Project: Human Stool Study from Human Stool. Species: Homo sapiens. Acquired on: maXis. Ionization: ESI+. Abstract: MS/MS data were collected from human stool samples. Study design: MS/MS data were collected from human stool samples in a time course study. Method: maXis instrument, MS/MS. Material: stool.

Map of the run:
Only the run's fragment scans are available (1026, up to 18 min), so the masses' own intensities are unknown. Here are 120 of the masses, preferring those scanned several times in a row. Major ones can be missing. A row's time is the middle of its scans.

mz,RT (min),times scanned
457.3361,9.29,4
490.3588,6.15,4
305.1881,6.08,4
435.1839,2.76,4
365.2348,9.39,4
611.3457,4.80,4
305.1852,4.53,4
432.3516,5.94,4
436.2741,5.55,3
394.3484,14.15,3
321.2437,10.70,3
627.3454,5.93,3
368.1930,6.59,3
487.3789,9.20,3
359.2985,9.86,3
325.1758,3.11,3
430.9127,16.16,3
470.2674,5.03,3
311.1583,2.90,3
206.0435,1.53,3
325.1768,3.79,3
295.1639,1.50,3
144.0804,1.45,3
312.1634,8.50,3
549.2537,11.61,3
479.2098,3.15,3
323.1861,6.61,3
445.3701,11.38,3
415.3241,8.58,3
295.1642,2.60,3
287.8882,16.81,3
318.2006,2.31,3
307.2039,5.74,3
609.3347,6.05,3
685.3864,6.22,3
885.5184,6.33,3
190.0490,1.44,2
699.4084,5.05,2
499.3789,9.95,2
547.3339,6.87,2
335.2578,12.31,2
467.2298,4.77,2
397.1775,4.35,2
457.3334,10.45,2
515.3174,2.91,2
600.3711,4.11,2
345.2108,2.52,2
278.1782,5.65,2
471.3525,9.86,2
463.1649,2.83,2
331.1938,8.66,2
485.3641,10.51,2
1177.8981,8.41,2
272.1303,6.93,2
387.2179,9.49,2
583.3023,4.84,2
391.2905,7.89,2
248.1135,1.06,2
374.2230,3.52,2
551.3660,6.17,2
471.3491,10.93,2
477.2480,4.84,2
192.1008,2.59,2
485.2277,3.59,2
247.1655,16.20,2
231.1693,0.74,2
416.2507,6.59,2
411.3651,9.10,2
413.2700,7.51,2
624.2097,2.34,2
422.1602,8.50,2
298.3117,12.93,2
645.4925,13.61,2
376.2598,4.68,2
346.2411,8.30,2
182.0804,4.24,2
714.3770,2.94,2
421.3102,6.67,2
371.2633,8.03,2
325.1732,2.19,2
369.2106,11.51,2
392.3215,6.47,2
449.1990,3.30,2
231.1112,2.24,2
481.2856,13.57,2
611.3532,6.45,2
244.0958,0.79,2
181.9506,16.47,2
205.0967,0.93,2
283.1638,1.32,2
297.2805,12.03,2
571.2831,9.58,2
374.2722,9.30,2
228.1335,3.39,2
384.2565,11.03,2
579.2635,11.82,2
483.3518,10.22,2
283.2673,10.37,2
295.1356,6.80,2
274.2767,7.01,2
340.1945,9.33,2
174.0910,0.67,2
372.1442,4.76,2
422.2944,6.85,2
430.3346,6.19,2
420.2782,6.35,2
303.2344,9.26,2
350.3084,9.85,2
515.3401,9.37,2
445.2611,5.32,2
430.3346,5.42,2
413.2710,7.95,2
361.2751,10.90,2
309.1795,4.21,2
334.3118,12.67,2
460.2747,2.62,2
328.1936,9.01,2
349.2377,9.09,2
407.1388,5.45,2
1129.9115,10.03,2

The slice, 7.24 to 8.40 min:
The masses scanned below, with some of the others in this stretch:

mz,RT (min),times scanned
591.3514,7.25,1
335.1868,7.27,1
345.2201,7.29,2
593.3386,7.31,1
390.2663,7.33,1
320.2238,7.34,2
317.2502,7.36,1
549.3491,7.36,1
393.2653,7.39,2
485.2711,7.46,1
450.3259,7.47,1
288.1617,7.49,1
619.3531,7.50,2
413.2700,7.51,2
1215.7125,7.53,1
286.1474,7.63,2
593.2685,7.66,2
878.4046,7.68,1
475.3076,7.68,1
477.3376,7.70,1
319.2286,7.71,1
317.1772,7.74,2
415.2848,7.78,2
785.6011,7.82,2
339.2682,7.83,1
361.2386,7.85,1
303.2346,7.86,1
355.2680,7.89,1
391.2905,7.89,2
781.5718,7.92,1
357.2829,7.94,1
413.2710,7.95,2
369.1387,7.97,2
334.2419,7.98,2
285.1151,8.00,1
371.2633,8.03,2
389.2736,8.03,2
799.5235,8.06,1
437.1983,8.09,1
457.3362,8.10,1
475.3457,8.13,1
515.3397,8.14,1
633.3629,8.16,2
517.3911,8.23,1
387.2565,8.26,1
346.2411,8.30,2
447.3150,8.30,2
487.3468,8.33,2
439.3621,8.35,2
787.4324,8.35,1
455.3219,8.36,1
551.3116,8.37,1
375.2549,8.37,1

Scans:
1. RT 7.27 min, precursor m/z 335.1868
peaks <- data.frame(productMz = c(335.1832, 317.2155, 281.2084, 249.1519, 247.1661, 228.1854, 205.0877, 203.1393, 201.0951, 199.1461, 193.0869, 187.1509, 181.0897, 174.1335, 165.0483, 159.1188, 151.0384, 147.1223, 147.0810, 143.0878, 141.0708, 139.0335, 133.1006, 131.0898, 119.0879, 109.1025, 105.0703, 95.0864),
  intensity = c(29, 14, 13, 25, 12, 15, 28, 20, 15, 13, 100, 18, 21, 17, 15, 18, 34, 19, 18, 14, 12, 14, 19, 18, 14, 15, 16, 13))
Ion formula probably C19H27O5+. This spectrum alone may not be enough to confirm it. Some main peaks are unassigned, so the spectrum may be mixed.

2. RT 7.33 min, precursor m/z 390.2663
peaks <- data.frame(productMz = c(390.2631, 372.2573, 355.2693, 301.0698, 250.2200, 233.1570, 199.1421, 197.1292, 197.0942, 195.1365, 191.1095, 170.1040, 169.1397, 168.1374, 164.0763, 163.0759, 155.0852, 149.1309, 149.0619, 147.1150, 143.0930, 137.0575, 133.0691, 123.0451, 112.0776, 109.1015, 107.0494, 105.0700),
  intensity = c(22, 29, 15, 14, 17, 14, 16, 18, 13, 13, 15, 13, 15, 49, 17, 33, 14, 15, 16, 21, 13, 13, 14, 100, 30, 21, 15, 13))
Low-mass fragments fit 143.0930 C5H11N4O+, 109.1015 C8H13+, 105.0700 C8H9+. No formula scored well. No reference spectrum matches.

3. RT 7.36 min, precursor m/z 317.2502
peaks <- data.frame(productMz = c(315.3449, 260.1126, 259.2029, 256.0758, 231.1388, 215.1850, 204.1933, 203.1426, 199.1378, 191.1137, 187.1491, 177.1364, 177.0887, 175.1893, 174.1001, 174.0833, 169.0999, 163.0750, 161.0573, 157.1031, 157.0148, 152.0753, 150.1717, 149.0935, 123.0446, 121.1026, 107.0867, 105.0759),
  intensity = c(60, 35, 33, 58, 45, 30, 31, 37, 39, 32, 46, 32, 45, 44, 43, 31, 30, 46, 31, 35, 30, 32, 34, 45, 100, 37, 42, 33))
The ion is C21H33O2+. Some main peaks are unassigned, so the spectrum may be mixed.

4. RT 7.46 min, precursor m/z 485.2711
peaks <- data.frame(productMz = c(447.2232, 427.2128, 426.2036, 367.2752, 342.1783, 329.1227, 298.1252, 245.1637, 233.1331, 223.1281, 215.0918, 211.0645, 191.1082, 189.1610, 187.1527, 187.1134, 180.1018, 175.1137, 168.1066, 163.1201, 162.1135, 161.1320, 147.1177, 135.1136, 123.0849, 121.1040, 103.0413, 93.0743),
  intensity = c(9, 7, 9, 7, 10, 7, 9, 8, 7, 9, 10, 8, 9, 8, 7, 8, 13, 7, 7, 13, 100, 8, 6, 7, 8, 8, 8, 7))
Low-mass fragments fit 147.1177 C11H15+. No formula scored well. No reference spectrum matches.

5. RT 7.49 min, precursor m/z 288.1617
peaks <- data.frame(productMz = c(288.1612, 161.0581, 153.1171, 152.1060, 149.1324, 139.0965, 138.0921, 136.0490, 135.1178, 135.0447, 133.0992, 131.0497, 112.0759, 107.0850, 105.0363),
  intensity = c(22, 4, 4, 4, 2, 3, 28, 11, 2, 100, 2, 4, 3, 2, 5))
Piperanine, C17H21NO3, [M+H]+, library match (level 2). SMILES O=C(C=CCCc1ccc2c(c1)OCO2)N1CCCCC1. Belongs to Organoheterocyclic compounds / Benzodioxoles.
Annotated peaks: 288.1612: C17H22NO3+ precursor | 138.0921: C8H12NO+ from *C=CC(=O)N1CCCCC1 | 135.0447: C8H7O2+ methylenedioxybenzyl or methoxybenzoyl | 131.0497: C9H7O+

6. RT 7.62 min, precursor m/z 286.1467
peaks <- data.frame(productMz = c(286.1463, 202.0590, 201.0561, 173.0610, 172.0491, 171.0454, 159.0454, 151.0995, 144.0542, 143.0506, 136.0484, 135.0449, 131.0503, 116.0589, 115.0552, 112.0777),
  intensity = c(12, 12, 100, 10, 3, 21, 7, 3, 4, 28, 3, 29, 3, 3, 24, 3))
The ion is C17H20NO3+. Class: Benzodioxoles.
Annotated peaks: 286.1463: C17H20NO3+ precursor | 201.0561: C12H9O3+ | 173.0610: C11H9O2+ | 171.0454: C11H7O2+ | 159.0454: C10H7O2+ | 143.0506: C10H7O+ | 135.0449: C8H7O2+ | 115.0552: C9H7+

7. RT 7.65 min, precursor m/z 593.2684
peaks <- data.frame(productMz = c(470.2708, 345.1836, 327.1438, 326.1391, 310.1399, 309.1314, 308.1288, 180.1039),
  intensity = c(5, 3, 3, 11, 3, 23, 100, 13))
The ion is C34H38N2NaO6+.
Annotated peaks: 180.1039: C10H14NO2+

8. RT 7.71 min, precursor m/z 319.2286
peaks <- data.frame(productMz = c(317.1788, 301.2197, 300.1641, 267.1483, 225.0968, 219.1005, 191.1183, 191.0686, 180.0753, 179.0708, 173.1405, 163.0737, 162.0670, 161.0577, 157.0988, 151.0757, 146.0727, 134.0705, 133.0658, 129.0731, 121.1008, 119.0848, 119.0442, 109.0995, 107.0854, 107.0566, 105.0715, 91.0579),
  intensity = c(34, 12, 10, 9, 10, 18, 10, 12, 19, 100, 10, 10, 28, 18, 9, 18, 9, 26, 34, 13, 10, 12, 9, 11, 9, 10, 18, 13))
The ion is C20H31O3+.

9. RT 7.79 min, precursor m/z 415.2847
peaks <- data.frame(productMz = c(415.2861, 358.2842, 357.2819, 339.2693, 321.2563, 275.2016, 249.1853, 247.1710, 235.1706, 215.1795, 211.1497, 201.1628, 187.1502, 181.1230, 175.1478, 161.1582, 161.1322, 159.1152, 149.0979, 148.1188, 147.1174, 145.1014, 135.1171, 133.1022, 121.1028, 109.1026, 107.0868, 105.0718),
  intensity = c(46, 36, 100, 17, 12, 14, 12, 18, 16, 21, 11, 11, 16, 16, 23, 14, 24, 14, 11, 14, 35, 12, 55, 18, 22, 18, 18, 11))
C24H40O4, [M+Na]+: ChenoDeoxyCholic acid or an isomer (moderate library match). CC(CCC(=O)O)C1CCC2C3C(O)CC4CC(O)CCC4(C)C3CCC12C Could also be Deoxycholic acid (CC(CCC(=O)O)C1CCC2C3CCC4CC(O)CCC4(C)C3CC(O)C12C). Belongs to Lipids and lipid-like molecules / Steroids and steroid derivatives.
Annotated peaks: 415.2861: C24H40NaO4+ precursor | 357.2819: C24H37O2+ | 247.1710: C16H23O2+ | 187.1502: C14H19+ | 181.1230: C11H17O2+ | 161.1322: C12H17+ | 149.0979: C10H13O+ | 147.1174: C11H15+ | 145.1014: C11H13+ | 135.1171: C10H15+ | 133.1022: C10H13+ | 121.1028: C9H13+ | 109.1026: C8H13+ | 107.0868: C8H11+

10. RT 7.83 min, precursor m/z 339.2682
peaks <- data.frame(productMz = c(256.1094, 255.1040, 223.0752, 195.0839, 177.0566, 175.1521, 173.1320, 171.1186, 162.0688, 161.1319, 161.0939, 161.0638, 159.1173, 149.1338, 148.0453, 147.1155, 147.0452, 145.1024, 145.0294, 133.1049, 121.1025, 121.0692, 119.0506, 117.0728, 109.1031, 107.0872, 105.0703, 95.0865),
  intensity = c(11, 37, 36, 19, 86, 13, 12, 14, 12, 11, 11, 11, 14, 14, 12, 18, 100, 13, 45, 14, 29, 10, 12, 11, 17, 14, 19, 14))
Low-mass fragments fit 171.1186 C13H15+, 159.1173 C12H15+, 149.1338 C11H17+, 145.1024 C11H13+, 121.1025 C9H13+, 107.0872 C8H11+, 105.0703 C8H9+, 95.0865 C7H11+. No formula scored well. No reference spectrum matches.

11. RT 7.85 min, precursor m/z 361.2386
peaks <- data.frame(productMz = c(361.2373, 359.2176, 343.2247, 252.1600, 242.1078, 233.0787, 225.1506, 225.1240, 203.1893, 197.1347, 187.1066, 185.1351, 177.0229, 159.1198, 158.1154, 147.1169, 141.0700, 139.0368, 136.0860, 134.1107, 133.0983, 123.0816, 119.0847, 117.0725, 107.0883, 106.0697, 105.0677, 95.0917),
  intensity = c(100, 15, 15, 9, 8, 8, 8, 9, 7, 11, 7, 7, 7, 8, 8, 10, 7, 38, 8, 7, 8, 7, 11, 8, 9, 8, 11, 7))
Low-mass fragments fit 123.0816 C8H11O+. No formula scored well. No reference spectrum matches.

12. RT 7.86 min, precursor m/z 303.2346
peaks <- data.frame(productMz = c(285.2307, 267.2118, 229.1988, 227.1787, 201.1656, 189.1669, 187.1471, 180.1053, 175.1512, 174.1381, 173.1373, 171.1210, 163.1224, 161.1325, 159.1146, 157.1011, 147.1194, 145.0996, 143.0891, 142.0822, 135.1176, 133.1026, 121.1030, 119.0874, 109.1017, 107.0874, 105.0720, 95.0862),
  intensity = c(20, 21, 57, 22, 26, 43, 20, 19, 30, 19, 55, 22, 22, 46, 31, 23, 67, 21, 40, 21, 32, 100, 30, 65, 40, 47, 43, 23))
Ion formula probably C20H31O2+. Another ion of the same compound would help confirm this. Some main peaks are unassigned, so the spectrum may be mixed.

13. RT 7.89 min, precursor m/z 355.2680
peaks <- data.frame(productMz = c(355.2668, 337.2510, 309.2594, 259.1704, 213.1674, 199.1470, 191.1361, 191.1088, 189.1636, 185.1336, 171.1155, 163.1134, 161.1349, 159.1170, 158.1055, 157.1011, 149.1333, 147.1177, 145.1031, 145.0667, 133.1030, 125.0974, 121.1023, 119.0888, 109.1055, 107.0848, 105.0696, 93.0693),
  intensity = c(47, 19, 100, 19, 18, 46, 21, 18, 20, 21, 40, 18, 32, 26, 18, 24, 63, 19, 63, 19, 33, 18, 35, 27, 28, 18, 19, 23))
The ion is C24H35O2+. Class: Steroids and steroid derivatives. May be an in-source fragment.
Annotated peaks: 355.2668: C24H35O2+ precursor | 309.2594: C23H33+ | 259.1704: C17H23O2+ | 191.1088: C12H15O2+ | 189.1636: C14H21+ | 185.1336: C14H17+ | 163.1134: C11H15O+ | 159.1170: C12H15+ | 157.1011: C12H13+ | 149.1333: C11H17+ | 147.1177: C11H15+ | 145.1031: C11H13+ | 145.0667: C10H9O+ | 133.1030: C10H13+ | 125.0974: C8H13O+ | 121.1023: C9H13+ | 105.0696: C8H9+ | 93.0693: C7H9+

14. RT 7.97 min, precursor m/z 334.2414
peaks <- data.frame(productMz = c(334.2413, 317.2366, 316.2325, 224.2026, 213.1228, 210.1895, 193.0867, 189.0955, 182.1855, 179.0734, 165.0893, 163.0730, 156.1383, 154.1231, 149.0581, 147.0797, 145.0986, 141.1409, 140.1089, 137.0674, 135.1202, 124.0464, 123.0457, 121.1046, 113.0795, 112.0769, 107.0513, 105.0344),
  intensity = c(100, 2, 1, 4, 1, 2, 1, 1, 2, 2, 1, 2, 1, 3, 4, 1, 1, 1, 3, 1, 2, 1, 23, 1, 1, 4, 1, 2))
The ion is C20H32NO3+.
Ranked candidates for C20H31NO3 [M+H]+: N-[10-(3,4-dihydroxyphenyl)decyl]-2-methylprop-2-enamide, C=C(C)C(=O)NCCCCCCCCCCc1ccc(O)c(O)c1 (0.14) | something else (0.86)
Annotated peaks: 334.2413: C20H32NO3+ precursor | 224.2026: C14H26NO+ | 193.0867: C11H13O3+ | 156.1383: C9H18NO+ | 154.1231: C9H16NO+ | 140.1089: C8H14NO+ | 123.0457: C7H7O2+ | 112.0769: C6H10NO+ | 105.0344: C7H5O+

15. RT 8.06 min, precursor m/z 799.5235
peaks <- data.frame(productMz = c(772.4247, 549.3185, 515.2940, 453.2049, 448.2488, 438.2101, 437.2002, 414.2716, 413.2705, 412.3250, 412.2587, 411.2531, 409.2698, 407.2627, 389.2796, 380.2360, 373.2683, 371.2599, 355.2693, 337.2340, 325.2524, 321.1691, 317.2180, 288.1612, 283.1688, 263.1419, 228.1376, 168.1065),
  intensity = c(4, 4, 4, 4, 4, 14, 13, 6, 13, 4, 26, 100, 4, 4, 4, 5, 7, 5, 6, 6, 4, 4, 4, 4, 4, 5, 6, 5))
Ion formula probably C48H72NaO8+. This scan alone may not settle the call.
Annotated peaks: 453.2049: C28H30NaO4+ | 437.2002: C26H29O6+ | 263.1419: C17H20NaO+

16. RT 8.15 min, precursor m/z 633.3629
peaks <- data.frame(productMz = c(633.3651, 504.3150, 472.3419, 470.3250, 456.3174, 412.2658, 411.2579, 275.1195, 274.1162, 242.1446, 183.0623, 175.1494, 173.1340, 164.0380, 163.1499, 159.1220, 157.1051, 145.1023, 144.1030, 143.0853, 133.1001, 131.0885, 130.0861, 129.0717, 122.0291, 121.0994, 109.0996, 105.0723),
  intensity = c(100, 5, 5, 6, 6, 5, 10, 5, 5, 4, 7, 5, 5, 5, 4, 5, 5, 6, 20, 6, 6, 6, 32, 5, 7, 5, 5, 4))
Mass differences fit C5H7NO3 to 504.3150. Low-mass fragments fit 173.1340 C13H17+, 163.1499 C12H19+, 145.1023 C11H13+, 129.0717 C10H9+. No formula scored well. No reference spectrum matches.

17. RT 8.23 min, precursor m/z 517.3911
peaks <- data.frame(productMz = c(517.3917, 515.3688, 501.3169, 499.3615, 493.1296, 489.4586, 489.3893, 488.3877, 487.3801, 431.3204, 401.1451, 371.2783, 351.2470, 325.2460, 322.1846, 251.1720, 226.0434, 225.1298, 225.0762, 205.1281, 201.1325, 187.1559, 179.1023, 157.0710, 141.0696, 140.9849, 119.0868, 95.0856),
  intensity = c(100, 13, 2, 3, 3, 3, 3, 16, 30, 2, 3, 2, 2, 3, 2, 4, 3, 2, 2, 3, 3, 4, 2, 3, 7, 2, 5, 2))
Mass differences fit CH2O to 487.3801. Low-mass fragments fit 119.0868 C9H11+, 95.0856 C7H11+. No formula scored well. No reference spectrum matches.

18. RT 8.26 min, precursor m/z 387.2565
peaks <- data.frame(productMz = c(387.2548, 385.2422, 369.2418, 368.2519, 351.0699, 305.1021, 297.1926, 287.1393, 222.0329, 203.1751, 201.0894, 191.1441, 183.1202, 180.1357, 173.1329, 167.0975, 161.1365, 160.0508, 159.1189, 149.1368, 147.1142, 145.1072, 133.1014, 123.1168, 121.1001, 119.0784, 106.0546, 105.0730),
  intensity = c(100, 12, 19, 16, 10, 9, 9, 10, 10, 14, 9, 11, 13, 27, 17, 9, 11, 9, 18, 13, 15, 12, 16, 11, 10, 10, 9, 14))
The ion is C24H35O4+.

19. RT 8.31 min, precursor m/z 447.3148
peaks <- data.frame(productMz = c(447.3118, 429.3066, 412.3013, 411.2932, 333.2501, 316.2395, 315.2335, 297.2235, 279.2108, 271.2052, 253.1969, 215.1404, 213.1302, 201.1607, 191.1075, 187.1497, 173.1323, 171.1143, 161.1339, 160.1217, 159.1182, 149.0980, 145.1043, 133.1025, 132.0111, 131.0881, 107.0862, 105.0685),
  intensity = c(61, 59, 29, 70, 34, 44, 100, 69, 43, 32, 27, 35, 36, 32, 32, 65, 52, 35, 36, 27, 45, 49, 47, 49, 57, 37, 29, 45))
The ion is C27H43O5+.
Ranked candidates for C27H42O5 [M+H]+: CC1CCC2(OC1)OC1CC3C4CC(=O)C5(O)CC(O)CCC5(C)C4CCC3(C)C1C2C (0.08) | CC1CCC2(OC1)OC1(O)CC3C4CCC5CC(O)CCC5(C)C4CC(=O)C3(C)C1C2C (0.05) | CC1COC(C2(O)OC3CC4C5CCC6CC(O)CCC6(C)C5CC(=O)C4(C)C3C2C)C1 (0.04) | CC1COC2(OC3CC4C5CCC6CC(O)CCC6(C)C5CC(O)C4(C)C3C2C)C(=O)C1 (0.03) | something else (0.80)
Annotated peaks: 447.3118: C27H43O5+ precursor | 412.3013: C27H40O3+• | 411.2932: C27H39O3+ | 315.2335: C21H31O2+ | 297.2235: C21H29O+ | 271.2052: C19H27O+ | 253.1969: C19H25+ | 191.1075: C12H15O2+ | 187.1497: C14H19+ | 173.1323: C13H17+ | 161.1339: C12H17+ | 159.1182: C12H15+ | 149.0980: C10H13O+ | 133.1025: C10H13+ | 107.0862: C8H11+

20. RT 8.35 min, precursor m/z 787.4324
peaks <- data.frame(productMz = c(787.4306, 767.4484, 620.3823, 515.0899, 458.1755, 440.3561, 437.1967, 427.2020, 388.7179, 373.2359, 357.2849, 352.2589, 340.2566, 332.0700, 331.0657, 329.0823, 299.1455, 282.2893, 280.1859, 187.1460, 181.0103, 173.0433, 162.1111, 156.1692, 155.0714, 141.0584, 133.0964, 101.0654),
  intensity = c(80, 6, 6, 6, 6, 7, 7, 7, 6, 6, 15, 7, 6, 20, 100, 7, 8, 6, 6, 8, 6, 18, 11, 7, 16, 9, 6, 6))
Ion formula probably C41H64NaO13+.
Ranked candidates for C41H64O13 [M+Na]+: Momordin Ic, CC1(C)CCC2(C(=O)O)CCC3(C)C(=CCC4C5(C)CCC(OC6OC(C(=O)O)C(O)C(OC7OCC(O)C(O)C7O)C6O)C(C)(C)C5CCC43C)C2C1 (0.23) | Narcissiflorine, CC1(C)CCC2(C(=O)O)CCC3(C)C(=CCC4C5(C)CCC(OC6OC(C(=O)O)C(OC7OC(CO)C(O)C7O)C(O)C6O)C(C)(C)C5CCC43C)C2C1 (0.04) | something else (0.73)
Annotated peaks: 787.4306: C41H64NaO13+ precursor | 437.1967: C24H30NaO6+ | 373.2359: C21H34NaO4+ | 299.1455: C22H19O+ | 181.0103: C6H6NaO5+ | 173.0433: C5H10NaO5+ | 155.0714: C8H11O3+

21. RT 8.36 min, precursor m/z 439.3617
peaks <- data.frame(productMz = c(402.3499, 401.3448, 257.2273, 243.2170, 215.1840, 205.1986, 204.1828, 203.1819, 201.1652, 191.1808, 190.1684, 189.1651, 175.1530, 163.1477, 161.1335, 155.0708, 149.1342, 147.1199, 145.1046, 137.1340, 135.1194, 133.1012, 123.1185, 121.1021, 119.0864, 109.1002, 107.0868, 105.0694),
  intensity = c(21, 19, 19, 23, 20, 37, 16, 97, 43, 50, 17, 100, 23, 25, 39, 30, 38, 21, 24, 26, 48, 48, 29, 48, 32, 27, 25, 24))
The ion is C30H47O2+. Class: Prenol lipids.
Ranked candidates for C30H48O3 [M+H-H2O]+: Oleanolic acid, CC1(C)CCC2(C(=O)O)CCC3(C)C(=CCC4C5(C)CCC(O)C(C)(C)C5CCC43C)C2C1 (0.28) | Katonic acid, CC1(C(=O)O)CCC2(C)CCC3(C)C(=CCC4C5(C)CCC(O)C(C)(C)C5CCC43C)C2C1 (0.14) | Betulinic Acid, C=C(C)C1CCC2(C(=O)O)CCC3(C)C(CCC4C5(C)CCC(O)C(C)(C)C5CCC43C)C12 (0.11) | Oleanolic Acid (Caryophyllin), CC1(C)CC(C(=O)O)C2CCC3(C)C(=CCC4C5(C)CCC(O)C(C)(C)C5CCC43C)C2C1 (0.08) | Ursolic acid, CC1CCC2(C(=O)O)CCC3(C)C(=CCC4C5(C)CCC(O)C(C)(C)C5CCC43C)C2C1C (0.06) | something else (0.33)
Annotated peaks: 401.3448: C27H45O2+ | 257.2273: C19H29+ | 203.1819: C15H23+ | 201.1652: C15H21+ | 191.1808: C14H23+ | 189.1651: C14H21+ | 161.1335: C12H17+ | 149.1342: C11H17+ | 137.1340: C10H17+ | 133.1012: C10H13+ | 123.1185: C9H15+ | 121.1021: C9H13+ | 119.0864: C9H11+ | 107.0868: C8H11+ | 105.0694: C8H9+

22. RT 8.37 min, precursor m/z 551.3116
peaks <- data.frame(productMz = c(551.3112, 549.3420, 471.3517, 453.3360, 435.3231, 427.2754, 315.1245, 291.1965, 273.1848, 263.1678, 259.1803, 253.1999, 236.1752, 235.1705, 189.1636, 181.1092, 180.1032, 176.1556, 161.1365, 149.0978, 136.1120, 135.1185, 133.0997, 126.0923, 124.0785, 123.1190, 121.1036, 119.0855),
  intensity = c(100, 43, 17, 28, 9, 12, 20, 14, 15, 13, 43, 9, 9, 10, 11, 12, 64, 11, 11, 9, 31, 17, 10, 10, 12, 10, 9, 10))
Mass differences fit SO3 to 471.3517. Low-mass fragments fit 149.0978 C10H13O+, 135.1185 C10H15+. No formula scored well. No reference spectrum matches.

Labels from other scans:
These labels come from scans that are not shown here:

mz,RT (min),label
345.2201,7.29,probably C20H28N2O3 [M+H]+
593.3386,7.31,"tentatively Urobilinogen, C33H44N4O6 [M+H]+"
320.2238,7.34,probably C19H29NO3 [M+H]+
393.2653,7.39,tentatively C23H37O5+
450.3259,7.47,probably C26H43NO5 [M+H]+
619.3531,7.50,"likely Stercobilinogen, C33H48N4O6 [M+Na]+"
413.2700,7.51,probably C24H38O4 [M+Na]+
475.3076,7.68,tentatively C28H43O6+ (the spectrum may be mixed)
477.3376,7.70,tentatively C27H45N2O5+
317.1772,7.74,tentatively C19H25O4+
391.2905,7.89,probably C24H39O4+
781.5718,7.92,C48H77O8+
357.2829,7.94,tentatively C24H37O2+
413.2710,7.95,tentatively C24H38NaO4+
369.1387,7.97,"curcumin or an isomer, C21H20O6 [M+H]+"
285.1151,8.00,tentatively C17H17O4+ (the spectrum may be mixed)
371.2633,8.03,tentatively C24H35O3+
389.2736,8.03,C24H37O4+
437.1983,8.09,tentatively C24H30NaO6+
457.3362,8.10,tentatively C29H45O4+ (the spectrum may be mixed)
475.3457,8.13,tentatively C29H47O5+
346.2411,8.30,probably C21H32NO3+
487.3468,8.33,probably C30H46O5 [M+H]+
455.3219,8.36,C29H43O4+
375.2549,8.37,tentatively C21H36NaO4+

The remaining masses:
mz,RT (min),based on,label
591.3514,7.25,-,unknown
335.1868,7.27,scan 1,tentatively C19H27O5+ (the spectrum may be mixed)
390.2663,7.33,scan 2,unknown
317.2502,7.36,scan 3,probably C21H33O2+ (the spectrum may be mixed)
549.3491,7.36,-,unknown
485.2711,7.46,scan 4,unknown
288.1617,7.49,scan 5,"putatively Piperanine, C17H21NO3 [M+H]+"
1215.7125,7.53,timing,probably [2M+Na]+ of the molecule that gives 619.3531 (likely Stercobilinogen)
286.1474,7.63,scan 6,C17H20NO3+
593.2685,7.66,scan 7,C34H38N2NaO6+
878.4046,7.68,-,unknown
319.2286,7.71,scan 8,probably C20H31O3+
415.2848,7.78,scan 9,"tentatively ChenoDeoxyCholic acid or an isomer, C24H40O4 [M+Na]+"
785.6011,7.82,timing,probably [2M+H]+ of the molecule that gives 415.2848 (tentatively ChenoDeoxyCholic acid or an isomer)
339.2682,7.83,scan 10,unknown
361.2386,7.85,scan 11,unknown
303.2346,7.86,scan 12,tentatively C20H31O2+ (the spectrum may be mixed)
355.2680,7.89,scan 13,C24H35O2+
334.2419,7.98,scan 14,C20H32NO3+
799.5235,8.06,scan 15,tentatively C48H72NaO8+
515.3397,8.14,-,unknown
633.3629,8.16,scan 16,unknown
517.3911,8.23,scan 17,unknown
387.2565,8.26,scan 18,probably C24H35O4+
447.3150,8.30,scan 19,C27H43O5+
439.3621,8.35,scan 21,C30H47O2+
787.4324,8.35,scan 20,tentatively C41H64NaO13+
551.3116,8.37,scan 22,unknown

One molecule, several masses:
- At 7.50 min, 2 masses probably come from one molecule, likely Stercobilinogen (C33H48N4O6): 619.3531 [M+Na]+ and 1215.7125 [2M+Na]+.
- At 7.78 min, 2 masses probably come from one molecule, tentatively ChenoDeoxyCholic acid or an isomer (C24H40O4): 415.2848 [M+Na]+ and 785.6011 [2M+H]+.